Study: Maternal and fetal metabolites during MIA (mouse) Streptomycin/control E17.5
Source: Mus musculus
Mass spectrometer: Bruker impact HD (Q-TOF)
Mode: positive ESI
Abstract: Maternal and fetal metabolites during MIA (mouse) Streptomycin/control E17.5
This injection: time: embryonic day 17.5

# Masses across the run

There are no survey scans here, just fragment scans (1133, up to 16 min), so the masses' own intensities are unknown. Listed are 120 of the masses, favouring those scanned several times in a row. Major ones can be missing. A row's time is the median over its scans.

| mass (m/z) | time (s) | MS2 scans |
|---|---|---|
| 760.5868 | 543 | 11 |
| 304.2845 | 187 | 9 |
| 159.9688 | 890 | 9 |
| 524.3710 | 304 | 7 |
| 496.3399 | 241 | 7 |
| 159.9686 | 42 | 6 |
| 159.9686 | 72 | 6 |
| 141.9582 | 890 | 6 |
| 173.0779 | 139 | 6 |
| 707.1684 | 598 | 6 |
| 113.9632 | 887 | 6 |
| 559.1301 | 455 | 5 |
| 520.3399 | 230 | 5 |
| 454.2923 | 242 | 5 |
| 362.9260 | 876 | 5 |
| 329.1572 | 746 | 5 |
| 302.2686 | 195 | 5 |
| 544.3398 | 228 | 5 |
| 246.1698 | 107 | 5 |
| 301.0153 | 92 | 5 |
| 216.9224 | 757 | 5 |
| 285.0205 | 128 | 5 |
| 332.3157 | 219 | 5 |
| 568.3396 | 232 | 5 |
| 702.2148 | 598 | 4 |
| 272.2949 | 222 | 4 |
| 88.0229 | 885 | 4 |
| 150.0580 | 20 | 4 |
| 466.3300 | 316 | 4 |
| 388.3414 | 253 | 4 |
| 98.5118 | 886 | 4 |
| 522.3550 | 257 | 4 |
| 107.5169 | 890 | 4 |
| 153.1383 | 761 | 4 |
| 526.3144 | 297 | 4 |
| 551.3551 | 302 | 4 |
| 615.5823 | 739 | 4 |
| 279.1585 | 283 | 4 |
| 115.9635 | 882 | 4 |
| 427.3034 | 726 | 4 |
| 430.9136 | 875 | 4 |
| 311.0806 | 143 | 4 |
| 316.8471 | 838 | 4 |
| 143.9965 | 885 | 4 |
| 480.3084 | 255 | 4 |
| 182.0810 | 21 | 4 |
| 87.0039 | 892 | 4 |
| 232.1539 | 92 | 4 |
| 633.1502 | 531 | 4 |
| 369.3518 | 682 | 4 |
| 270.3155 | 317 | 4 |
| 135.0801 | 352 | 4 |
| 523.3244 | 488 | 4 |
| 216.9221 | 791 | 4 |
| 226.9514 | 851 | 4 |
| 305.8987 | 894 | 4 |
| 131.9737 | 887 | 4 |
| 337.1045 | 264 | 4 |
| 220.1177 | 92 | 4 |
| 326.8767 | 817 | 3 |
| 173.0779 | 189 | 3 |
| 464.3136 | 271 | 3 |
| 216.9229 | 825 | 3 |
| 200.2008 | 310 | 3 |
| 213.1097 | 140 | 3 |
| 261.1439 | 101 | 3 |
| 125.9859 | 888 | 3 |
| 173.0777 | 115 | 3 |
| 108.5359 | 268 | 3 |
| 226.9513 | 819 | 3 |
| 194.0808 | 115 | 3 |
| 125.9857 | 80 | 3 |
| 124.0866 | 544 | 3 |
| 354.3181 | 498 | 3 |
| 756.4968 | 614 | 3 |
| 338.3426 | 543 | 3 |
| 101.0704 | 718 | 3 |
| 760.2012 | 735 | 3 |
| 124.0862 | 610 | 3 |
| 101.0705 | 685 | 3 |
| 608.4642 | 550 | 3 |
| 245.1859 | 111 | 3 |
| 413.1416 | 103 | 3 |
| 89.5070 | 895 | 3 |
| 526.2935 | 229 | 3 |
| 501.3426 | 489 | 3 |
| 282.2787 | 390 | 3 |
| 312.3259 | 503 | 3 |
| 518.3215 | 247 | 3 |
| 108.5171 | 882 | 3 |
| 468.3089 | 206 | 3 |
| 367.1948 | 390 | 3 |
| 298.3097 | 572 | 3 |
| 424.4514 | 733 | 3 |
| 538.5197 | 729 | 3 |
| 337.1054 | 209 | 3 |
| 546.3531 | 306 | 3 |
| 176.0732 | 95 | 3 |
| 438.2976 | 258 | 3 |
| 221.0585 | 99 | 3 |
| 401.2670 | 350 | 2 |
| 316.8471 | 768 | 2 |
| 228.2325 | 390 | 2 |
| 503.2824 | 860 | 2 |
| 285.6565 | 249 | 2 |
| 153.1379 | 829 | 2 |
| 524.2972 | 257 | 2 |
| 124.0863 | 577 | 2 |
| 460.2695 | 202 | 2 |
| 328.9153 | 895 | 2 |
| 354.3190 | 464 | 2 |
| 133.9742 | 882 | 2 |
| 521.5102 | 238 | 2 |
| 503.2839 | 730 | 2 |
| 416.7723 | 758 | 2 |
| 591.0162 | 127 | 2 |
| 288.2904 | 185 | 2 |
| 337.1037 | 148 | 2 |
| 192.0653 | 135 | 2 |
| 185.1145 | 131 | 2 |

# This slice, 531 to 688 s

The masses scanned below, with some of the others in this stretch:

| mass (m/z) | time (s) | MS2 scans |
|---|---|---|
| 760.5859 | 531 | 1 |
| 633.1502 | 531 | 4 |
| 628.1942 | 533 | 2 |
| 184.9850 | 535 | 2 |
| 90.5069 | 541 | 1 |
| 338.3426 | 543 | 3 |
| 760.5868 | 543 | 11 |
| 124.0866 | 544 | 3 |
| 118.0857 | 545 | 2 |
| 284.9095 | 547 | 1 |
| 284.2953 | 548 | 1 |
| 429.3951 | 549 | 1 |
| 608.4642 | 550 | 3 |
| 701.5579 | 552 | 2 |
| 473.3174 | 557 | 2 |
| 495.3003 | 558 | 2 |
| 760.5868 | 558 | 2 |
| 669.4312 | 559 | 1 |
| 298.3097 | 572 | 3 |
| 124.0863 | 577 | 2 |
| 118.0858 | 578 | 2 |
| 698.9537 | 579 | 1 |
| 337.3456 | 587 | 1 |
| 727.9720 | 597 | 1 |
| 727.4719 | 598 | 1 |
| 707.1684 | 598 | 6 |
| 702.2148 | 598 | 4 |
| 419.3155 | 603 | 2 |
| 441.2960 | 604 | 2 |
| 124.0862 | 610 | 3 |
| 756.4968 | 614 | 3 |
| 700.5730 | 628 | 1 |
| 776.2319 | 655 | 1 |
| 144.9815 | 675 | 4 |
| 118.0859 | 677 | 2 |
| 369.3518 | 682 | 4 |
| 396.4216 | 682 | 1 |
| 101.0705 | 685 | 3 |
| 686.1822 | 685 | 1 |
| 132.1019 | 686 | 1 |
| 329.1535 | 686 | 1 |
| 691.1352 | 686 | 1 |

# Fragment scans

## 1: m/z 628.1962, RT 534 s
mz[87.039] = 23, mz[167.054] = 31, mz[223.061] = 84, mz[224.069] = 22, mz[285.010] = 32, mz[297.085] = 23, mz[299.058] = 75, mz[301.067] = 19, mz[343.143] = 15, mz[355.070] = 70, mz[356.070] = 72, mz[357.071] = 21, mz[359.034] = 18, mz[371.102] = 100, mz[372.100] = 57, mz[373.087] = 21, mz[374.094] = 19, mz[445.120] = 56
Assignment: Likely siloxane background ion. A better scan would help confirm this.

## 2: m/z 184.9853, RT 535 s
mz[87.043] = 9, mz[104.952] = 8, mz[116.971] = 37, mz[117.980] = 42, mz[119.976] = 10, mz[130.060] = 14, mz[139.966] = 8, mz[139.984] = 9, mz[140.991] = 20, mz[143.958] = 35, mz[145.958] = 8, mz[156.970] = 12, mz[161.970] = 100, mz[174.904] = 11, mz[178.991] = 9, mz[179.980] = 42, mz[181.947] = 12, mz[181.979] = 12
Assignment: Likely inorganic or metal-containing ion.

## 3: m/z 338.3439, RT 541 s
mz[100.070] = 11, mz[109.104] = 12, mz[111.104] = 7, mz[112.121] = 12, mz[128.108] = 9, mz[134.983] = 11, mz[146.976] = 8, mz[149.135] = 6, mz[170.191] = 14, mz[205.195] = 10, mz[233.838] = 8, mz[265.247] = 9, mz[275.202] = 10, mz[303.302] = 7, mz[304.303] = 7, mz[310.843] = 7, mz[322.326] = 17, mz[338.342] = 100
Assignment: Ion formula C22H44NO+; adduct and structure open. A better scan would help confirm this.

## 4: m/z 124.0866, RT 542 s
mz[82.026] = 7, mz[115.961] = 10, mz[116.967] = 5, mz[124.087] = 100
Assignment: Ion formula C6H10N3+; adduct and structure open. A better scan would help confirm this.

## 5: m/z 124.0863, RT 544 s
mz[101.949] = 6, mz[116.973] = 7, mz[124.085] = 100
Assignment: Ion formula C6H10N3+; adduct and structure open. A better scan would help confirm this.

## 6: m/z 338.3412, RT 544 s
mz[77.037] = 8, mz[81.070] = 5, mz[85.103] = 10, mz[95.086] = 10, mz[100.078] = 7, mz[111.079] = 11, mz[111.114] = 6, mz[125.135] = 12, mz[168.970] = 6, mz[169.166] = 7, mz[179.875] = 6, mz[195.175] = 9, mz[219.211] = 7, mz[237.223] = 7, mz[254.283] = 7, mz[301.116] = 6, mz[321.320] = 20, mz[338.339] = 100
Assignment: Ion formula C22H44NO+; adduct and structure open. A better scan would help confirm this.

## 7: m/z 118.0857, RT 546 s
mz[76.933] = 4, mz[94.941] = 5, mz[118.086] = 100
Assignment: Tentative composition C5H12NO2+. A better scan would help confirm this.

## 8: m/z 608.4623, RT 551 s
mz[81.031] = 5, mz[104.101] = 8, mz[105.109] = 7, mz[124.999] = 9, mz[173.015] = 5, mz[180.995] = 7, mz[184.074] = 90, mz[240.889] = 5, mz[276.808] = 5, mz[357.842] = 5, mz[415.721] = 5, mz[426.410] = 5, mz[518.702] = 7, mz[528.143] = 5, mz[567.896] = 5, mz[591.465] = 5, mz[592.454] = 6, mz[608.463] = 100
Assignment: Ion C32H67NO7P+, likely [M+H]+ of C32H66NO7P; structure open. Likely class: Glycerophospholipids.
Assigned peaks:
124.999 = C2H6O4P+
426.410 = C30H52N+
608.463 = C32H67NO7P+ precursor

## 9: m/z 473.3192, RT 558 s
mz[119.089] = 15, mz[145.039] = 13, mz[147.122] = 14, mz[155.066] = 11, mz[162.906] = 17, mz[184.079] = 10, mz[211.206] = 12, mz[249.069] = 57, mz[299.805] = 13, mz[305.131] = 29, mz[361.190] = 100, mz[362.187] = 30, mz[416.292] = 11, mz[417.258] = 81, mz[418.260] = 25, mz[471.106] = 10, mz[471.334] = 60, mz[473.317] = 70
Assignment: Ion formula C29H46O3P+; adduct and structure open. A better scan would help confirm this.

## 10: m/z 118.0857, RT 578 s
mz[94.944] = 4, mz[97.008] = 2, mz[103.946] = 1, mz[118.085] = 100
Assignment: Tentative composition C5H12NO2+.

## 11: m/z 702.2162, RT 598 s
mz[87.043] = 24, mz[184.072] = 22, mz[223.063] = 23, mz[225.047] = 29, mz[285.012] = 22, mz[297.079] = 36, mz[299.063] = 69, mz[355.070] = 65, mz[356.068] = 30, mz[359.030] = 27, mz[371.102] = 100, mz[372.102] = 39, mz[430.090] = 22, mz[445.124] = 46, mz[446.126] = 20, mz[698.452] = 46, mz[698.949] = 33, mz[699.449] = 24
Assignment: Likely siloxane background ion.

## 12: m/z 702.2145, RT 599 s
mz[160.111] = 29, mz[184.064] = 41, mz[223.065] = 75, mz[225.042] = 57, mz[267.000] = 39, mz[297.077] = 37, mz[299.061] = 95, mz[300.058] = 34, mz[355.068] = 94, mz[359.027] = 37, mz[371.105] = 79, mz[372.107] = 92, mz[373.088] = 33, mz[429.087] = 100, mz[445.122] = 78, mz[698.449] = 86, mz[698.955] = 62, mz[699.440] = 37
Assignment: Likely siloxane background ion. A better scan would help confirm this.

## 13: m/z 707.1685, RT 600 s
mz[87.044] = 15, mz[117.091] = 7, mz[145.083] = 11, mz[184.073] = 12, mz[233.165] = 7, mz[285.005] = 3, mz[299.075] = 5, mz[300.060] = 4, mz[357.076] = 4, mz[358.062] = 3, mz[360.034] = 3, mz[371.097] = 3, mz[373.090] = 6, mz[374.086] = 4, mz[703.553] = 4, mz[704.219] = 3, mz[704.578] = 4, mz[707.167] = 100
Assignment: No annotation.

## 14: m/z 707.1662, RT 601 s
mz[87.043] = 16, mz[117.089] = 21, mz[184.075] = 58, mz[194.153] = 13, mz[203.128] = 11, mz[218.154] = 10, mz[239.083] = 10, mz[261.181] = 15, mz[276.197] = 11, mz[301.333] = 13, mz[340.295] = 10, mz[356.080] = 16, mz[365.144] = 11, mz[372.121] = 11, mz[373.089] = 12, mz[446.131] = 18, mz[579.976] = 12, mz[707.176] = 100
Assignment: No annotation.

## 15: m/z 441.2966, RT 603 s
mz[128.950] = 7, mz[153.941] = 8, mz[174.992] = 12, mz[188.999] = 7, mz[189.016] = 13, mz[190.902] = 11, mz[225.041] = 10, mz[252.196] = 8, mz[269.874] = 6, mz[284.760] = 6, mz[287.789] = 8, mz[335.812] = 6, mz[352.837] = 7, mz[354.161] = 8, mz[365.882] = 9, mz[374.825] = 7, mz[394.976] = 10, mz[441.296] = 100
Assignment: Tentative composition C26H42NaO4+. This ion alone may not settle the call.

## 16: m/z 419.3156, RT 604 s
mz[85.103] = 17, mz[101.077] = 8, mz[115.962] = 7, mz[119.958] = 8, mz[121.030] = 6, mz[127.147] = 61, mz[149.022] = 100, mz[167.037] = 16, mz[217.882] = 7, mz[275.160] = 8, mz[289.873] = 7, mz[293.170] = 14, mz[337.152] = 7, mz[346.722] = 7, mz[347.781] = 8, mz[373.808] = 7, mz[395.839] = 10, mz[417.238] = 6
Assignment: Ion C26H43O4+, likely [M+H]+ of C26H42O4; structure open. A better scan would help confirm this.
Assigned peaks:
127.147 = C9H19+
149.022 = C8H5O3+

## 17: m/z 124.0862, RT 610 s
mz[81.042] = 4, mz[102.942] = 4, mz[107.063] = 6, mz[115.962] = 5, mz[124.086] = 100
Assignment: Tentative composition C6H10N3+.

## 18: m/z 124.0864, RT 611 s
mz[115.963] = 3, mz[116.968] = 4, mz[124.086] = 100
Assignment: Tentative composition C6H10N3+. A better scan would help confirm this.

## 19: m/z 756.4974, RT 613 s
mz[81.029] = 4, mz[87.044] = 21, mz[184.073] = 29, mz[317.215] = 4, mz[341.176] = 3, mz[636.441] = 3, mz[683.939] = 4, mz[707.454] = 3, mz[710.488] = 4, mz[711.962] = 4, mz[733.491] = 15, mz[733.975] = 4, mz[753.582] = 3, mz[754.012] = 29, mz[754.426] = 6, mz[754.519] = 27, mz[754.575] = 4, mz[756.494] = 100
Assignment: Precursor loses CH2O2 to 710.488.

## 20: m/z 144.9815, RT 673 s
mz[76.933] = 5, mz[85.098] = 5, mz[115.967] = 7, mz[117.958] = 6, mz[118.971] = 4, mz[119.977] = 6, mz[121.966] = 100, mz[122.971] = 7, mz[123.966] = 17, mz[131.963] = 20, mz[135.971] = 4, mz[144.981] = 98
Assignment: Likely inorganic or metal-containing ion.

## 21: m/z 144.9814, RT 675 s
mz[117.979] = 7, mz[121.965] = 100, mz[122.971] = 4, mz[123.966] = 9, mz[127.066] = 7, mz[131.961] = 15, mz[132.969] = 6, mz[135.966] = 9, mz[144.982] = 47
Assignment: Likely inorganic or metal-containing ion.

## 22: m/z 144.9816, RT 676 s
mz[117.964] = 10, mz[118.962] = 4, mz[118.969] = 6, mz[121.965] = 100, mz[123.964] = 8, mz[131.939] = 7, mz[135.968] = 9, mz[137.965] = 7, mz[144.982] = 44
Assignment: Likely inorganic or metal-containing ion. A better scan would help confirm this.

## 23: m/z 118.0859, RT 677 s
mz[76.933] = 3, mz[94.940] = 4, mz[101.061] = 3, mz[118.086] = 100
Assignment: Tentative composition C5H12NO2+.

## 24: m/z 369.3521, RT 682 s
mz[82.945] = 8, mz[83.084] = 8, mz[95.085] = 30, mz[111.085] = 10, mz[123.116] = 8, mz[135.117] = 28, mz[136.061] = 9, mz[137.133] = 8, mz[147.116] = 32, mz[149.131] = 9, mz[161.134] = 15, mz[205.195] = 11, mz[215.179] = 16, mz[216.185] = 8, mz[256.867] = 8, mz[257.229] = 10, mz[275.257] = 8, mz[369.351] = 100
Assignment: Ion formula C27H45+; adduct and structure open.

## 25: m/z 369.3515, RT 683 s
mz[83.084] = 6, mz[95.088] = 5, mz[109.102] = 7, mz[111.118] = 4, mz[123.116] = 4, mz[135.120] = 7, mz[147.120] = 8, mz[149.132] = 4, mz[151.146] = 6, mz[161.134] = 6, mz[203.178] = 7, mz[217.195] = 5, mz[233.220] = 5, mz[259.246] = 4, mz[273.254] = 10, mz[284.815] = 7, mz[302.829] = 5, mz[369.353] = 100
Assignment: Tentative composition C27H45+. A better scan would help confirm this.

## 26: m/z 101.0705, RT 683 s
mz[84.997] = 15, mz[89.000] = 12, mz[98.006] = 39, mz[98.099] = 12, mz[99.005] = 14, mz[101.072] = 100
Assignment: Tentative composition C4H9N2O+.

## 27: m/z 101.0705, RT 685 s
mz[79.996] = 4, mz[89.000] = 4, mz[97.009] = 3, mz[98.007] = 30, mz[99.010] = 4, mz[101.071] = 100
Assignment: Tentative composition C4H9N2O+. A better scan would help confirm this.

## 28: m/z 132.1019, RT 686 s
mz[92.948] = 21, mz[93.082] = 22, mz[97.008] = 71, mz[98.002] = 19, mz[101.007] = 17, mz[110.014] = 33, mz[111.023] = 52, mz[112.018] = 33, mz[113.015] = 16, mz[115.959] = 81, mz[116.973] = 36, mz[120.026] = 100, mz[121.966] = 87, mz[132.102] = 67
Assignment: Tentative composition C6H14NO2+. Much of the strong signal is not assigned to this ion.

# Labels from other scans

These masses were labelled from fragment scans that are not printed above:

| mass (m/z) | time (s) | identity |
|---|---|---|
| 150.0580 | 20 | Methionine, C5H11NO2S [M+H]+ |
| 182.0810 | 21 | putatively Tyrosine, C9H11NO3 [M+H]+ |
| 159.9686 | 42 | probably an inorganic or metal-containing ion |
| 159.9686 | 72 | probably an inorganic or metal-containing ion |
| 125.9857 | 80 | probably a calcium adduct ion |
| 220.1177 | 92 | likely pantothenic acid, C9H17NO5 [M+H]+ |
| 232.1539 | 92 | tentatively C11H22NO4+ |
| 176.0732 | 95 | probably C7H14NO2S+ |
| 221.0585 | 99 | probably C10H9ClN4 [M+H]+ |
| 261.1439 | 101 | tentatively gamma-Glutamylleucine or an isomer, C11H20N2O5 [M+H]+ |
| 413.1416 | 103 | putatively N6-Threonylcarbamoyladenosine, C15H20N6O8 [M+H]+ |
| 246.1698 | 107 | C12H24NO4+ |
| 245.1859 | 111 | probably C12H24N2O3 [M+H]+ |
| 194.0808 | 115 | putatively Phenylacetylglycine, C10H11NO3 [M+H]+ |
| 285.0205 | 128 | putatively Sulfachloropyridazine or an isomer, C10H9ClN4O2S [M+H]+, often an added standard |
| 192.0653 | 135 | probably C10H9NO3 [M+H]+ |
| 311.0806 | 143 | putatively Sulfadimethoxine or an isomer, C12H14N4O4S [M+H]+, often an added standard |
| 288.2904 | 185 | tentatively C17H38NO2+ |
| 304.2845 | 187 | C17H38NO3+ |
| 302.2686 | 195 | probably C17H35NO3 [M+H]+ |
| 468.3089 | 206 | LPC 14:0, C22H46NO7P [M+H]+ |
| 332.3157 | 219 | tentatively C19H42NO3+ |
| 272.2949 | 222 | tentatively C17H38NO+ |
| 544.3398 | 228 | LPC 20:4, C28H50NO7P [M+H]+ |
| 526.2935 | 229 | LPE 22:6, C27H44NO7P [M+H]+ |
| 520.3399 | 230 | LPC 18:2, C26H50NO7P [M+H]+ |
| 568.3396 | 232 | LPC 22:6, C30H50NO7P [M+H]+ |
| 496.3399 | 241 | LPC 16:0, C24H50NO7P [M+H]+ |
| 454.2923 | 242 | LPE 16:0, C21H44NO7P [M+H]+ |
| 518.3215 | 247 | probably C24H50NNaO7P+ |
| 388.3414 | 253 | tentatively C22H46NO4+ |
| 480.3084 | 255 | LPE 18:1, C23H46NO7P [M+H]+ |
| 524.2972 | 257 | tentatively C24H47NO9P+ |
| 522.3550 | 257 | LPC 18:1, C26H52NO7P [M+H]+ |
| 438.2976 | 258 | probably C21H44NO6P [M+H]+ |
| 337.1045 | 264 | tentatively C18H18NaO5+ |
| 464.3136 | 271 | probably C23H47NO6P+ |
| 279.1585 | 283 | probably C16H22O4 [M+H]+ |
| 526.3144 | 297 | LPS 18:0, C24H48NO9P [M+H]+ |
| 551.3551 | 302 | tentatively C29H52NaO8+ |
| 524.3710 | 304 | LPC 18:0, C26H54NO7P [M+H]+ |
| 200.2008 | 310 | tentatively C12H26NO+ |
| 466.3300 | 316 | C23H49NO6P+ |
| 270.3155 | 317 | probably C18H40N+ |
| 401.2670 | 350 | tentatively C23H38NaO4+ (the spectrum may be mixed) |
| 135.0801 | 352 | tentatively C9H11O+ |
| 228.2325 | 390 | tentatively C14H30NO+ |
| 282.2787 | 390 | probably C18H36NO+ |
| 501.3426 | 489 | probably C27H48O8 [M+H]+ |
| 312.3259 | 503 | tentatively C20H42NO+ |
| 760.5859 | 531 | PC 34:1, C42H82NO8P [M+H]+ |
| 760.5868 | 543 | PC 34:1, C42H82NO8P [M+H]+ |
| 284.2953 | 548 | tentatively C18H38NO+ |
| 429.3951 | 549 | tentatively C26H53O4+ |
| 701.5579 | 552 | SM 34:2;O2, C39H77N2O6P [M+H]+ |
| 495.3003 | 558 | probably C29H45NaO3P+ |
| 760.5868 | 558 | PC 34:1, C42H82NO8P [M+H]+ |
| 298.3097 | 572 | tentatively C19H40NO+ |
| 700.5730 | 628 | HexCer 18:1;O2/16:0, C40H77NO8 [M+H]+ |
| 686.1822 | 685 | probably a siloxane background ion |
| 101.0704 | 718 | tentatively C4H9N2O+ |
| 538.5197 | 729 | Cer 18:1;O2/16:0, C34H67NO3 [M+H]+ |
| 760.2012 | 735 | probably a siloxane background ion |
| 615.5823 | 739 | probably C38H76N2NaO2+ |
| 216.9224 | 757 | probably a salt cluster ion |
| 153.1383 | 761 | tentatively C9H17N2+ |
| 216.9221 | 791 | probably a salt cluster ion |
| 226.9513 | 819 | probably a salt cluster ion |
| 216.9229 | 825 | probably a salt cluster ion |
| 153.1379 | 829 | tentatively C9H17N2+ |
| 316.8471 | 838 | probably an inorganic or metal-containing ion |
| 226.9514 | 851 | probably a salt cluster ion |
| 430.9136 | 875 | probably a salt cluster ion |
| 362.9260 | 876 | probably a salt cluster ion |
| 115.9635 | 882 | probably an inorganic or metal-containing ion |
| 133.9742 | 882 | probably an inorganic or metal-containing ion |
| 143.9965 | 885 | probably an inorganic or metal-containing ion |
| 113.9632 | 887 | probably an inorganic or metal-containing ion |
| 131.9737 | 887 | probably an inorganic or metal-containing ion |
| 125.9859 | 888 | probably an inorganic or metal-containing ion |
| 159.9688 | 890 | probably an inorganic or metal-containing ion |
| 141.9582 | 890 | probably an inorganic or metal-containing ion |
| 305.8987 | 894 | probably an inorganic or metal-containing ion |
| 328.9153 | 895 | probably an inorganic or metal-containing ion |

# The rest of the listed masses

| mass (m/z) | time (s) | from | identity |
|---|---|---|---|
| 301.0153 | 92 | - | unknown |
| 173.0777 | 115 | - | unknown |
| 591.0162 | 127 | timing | probably [2M+Na]+ of the molecule that gives 285.0205 (putatively Sulfachloropyridazine or an isomer), often an added standard |
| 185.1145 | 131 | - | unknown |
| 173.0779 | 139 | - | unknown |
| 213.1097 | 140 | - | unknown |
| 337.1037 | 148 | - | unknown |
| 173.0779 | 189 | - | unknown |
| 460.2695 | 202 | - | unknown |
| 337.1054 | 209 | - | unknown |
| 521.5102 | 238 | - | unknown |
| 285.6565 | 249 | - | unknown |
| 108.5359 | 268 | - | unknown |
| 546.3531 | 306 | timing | probably [M+Na]+ of the molecule that gives 524.3710 (LPC 18:0) |
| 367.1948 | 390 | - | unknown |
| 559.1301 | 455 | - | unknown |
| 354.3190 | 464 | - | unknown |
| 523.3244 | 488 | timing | probably [M+Na]+ of the molecule that gives 501.3426 (C27H48O8) |
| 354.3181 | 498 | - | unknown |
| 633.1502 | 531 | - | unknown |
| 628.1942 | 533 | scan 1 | probably a siloxane background ion |
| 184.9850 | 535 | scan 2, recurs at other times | probably an inorganic or metal-containing ion (perhaps background, or a peak's tail) |
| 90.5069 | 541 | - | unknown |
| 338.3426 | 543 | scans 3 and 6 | probably C22H44NO+ |
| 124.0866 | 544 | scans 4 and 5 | probably C6H10N3+ |
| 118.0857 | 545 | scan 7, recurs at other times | tentatively C5H12NO2+ (perhaps background, or a peak's tail) |
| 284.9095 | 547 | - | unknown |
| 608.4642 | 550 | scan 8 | probably C32H66NO7P [M+H]+ |
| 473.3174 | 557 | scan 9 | probably C29H46O3P+ |
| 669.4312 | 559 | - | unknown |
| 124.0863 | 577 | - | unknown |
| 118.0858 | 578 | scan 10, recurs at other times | tentatively C5H12NO2+ (perhaps background, or a peak's tail) |
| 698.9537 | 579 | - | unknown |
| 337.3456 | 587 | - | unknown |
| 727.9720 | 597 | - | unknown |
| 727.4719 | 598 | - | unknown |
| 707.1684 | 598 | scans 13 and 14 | unknown |
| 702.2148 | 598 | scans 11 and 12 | probably a siloxane background ion |
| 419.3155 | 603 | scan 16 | probably C26H42O4 [M+H]+ |
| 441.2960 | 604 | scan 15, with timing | probably [M+Na]+ of the molecule that gives 419.3155 (C26H42O4) |
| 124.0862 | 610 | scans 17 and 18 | tentatively C6H10N3+ |
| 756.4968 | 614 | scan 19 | unknown |
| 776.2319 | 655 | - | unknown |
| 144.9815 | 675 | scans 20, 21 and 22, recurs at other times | probably an inorganic or metal-containing ion (perhaps background, or a peak's tail) |
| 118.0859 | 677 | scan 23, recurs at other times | tentatively C5H12NO2+ (perhaps background, or a peak's tail) |
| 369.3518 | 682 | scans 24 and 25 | probably C27H45+ |
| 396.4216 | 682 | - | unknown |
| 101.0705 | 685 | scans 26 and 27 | tentatively C4H9N2O+ |
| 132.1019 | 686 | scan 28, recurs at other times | tentatively C6H14NO2+ (the spectrum may be mixed) (perhaps background, or a peak's tail) |
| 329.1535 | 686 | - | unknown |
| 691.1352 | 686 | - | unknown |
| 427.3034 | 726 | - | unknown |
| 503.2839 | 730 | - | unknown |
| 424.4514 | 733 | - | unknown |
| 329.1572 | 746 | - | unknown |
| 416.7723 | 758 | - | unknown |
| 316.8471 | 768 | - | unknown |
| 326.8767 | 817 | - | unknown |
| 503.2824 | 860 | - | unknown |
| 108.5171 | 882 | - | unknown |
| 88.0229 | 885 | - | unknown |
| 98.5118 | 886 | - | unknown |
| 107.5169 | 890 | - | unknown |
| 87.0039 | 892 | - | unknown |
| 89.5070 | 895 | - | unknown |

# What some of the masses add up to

- At 128 s, 2 masses probably come from one molecule, putatively Sulfachloropyridazine or an isomer (C10H9ClN4O2S), often an added standard: 285.0205 [M+H]+ and 591.0162 [2M+Na]+.
- At 304 s, 2 masses probably come from one molecule, LPC 18:0 (C26H54NO7P): 524.3710 [M+H]+ and 546.3531 [M+Na]+.
- At 489 s, 2 masses probably come from one molecule, C27H48O8: 501.3426 [M+H]+ and 523.3244 [M+Na]+.
- At 603 s, 2 masses probably come from one molecule, C26H42O4: 419.3155 [M+H]+ and 441.2960 [M+Na]+.